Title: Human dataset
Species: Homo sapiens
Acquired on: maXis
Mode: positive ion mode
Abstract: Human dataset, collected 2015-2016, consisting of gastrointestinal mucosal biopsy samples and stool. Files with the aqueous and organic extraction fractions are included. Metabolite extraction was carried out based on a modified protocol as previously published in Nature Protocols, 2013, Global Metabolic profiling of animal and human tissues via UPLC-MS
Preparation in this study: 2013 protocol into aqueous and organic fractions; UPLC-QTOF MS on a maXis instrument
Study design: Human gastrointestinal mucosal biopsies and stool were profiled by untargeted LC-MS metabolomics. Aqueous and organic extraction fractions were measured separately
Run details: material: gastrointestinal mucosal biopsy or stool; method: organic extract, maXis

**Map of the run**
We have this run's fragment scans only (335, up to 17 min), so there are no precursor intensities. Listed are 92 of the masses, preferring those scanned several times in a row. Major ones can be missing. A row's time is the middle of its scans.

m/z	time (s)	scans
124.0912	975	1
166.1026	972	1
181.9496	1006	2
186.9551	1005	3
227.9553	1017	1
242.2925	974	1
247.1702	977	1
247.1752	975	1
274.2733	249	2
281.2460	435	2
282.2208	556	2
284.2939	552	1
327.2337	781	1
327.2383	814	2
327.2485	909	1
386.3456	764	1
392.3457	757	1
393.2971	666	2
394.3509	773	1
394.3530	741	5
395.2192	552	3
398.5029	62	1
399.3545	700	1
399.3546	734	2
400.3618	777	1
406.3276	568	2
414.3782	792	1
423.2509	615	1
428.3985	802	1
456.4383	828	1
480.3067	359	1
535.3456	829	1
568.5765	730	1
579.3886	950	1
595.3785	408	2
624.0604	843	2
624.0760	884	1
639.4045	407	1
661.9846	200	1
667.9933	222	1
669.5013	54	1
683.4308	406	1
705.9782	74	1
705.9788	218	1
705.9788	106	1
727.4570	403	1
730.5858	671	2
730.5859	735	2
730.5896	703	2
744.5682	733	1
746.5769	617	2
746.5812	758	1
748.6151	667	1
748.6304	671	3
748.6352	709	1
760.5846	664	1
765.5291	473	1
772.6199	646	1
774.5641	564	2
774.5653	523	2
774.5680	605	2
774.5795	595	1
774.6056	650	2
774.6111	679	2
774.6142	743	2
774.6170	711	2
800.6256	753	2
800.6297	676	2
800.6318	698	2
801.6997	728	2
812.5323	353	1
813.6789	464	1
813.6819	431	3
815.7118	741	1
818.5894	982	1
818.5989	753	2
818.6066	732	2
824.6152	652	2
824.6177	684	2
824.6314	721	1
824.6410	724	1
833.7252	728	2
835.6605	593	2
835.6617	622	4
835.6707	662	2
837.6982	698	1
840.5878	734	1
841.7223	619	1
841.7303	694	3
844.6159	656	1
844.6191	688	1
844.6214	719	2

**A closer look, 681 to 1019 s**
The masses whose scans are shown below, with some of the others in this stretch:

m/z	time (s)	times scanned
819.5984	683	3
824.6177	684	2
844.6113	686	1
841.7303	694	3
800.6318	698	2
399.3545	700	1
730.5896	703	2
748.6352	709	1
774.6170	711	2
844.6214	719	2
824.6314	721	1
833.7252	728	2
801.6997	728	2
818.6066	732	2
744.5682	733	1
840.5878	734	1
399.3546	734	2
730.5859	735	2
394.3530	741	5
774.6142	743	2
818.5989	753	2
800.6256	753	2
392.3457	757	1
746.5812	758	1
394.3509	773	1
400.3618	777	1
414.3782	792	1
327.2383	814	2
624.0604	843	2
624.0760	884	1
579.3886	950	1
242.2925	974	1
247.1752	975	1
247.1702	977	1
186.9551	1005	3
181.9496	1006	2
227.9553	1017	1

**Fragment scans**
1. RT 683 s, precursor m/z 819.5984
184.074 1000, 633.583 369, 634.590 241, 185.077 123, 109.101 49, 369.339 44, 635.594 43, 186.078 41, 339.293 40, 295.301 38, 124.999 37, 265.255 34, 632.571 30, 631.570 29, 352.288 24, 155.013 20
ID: Tentative composition C44H85NO10P+. What was isolated is the M+1 isotope of that ion. Estimated probability 0.51.

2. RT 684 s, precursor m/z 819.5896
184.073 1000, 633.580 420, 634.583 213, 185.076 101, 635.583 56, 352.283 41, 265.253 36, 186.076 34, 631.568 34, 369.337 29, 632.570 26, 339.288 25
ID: Tentatively the lipid PS 38:1 (C44H84NO10P, [M+H]+). What was isolated is the M+1 isotope of that ion. Estimated probability 0.64.

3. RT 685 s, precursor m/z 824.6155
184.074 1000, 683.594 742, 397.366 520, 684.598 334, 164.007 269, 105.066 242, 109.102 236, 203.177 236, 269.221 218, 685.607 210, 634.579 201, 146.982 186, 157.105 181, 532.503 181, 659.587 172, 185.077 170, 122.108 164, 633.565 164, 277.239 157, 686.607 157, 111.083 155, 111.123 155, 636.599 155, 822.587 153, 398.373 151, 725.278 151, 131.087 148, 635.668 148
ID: Tentative composition C47H87NO8P+. Estimated probability 0.87.
Peak formulas, by exact mass: 686.607 C44H80NO4+; 683.594 C45H79O4+; 397.366 C25H49O3+; 109.102 C8H13+

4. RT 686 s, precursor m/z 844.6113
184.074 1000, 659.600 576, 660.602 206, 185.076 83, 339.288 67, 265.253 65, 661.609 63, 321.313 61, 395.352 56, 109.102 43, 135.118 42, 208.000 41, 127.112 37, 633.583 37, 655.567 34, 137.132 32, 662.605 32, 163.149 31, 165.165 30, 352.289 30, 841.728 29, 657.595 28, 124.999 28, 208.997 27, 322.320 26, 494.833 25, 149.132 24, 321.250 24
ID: Tentatively the lipid PS 40:2 (C46H86NO10P, [M+H]+). This scan alone may not settle the call. Estimated probability 0.63.
Peak formulas, by exact mass: 661.609 C43H81O4+; 659.600 C43H79O4+; 395.352 C25H47O3+; 339.288 C21H39O3+; 321.313 C22H41O+; 265.253 C18H33O+; 208.000 C5H7NO6P+; 109.102 C8H13+

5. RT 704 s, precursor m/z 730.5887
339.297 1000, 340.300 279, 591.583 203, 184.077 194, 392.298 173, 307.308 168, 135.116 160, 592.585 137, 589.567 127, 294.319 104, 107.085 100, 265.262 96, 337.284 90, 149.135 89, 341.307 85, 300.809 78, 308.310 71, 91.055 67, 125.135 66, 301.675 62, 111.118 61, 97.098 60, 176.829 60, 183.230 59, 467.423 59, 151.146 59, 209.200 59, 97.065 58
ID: Neutral losses: C2H8NO4P to 589.567. Small ions: 135.116 C10H15+, 111.118 C8H15+, 107.085 C8H11+, 91.055 C7H7+.

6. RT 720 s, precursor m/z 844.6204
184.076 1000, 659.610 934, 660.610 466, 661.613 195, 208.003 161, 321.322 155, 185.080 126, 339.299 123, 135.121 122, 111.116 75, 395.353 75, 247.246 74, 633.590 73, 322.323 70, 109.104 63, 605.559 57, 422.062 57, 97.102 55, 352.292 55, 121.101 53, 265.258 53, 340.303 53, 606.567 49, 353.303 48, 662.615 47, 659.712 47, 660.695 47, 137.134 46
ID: Small ions: 121.101 C9H13+, 111.116 C8H15+, 97.102 C7H13+.

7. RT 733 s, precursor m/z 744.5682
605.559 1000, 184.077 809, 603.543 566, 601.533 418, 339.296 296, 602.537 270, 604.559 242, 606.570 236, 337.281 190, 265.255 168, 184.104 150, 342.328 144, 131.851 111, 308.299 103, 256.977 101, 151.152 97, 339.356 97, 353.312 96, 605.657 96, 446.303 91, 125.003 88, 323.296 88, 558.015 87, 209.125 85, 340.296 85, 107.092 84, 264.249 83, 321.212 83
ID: Unassigned.

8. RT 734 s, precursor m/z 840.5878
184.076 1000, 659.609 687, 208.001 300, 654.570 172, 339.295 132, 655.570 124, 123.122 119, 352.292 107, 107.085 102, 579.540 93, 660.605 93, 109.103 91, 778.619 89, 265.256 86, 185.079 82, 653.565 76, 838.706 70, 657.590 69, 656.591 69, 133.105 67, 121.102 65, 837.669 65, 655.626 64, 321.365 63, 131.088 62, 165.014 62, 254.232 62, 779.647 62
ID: Tentative composition C48H84NNaO7P+. This ion alone may not settle the call. Estimated probability 0.76.
Peak formulas, by exact mass: 165.014 C6H6NaO4+; 107.085 C8H11+

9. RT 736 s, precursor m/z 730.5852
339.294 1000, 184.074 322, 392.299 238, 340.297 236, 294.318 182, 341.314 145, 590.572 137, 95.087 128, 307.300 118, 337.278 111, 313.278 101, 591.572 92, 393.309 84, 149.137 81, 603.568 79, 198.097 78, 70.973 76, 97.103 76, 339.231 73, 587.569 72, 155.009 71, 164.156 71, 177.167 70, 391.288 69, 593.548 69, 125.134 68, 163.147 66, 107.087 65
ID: Small ions: 107.087 C8H11+, 95.087 C7H11+.

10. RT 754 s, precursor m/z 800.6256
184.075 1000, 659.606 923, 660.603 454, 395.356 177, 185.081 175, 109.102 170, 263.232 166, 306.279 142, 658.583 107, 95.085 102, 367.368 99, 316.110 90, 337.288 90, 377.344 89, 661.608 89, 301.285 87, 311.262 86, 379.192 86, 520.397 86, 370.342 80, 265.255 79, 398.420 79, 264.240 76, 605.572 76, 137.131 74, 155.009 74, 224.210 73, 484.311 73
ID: Neutral losses: C2H8NO4P to 659.606. Small ions: 109.102 C8H13+, 95.085 C7H11+.

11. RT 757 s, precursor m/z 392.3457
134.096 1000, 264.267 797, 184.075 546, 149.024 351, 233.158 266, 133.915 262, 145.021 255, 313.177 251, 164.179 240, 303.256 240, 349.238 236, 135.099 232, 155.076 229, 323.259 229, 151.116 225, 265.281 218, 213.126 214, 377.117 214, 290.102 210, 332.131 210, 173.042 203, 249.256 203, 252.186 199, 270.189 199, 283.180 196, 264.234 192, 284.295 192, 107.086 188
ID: Small ions: 134.096 C9H12N+, 107.086 C8H11+.

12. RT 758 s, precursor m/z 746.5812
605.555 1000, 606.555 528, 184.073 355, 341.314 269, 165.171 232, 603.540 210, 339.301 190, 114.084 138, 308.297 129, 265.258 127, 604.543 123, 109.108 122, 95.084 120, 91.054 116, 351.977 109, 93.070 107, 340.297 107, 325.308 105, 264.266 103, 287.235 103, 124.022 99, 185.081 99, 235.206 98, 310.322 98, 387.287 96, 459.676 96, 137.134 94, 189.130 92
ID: Small ions: 93.070 C7H9+, 91.054 C7H7+.

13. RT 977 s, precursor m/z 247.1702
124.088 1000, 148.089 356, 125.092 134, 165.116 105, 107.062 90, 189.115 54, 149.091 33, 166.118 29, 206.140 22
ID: Tentative composition C16H23O2+. Estimated probability 0.54.

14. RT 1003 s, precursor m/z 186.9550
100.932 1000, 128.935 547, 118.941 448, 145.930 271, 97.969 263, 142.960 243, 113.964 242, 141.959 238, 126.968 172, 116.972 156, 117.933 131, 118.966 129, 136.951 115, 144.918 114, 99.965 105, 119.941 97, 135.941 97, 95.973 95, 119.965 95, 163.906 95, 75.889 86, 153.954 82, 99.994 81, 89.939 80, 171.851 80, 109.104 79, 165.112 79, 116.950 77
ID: Likely inorganic or metal-containing ion. This scan alone may not settle the call. Estimated probability 0.78.

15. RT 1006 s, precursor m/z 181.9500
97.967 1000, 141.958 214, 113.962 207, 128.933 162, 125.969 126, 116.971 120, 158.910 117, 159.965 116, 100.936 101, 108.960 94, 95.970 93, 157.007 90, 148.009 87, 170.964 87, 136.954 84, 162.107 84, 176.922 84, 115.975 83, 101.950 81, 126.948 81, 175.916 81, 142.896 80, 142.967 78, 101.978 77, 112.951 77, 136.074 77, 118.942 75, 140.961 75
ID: Likely inorganic or metal-containing ion. This scan alone may not settle the call. Estimated probability 0.78.

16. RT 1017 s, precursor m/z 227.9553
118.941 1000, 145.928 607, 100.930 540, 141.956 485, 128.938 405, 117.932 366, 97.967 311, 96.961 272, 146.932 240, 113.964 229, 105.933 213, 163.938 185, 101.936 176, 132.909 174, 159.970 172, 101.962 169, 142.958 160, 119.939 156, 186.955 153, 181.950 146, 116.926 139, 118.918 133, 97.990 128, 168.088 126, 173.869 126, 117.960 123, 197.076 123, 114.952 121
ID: Neutral losses: CH2O2 to 181.950, CH2O2 + H2O to 163.938, C3H2O3 to 141.956.

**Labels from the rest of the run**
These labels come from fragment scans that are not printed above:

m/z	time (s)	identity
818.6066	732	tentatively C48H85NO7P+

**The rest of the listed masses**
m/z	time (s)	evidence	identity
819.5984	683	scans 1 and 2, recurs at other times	perhaps an isotope peak of C44H85NO10P+ (perhaps background, or a peak's tail)
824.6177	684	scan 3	tentatively C47H87NO8P+
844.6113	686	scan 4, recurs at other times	tentatively PS 40:2, C46H86NO10P [M+H]+ (perhaps background, or a peak's tail)
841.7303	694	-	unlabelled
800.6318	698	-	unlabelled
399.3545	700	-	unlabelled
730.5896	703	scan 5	unlabelled
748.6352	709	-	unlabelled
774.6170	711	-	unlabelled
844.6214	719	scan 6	unlabelled
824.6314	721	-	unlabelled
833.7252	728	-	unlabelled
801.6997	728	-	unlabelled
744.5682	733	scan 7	unlabelled
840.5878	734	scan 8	tentatively C48H84NNaO7P+
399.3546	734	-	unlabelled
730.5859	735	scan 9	unlabelled
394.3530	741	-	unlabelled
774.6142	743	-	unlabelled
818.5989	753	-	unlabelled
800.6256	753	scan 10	unlabelled
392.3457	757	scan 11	unlabelled
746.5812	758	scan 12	unlabelled
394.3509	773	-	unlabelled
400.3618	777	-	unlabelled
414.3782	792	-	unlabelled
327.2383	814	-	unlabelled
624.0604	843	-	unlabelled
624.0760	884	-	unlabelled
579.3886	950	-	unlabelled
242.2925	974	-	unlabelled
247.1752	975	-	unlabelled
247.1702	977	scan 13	tentatively C16H23O2+
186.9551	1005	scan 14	probably an inorganic or metal-containing ion
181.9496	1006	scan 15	probably an inorganic or metal-containing ion
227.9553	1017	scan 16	unlabelled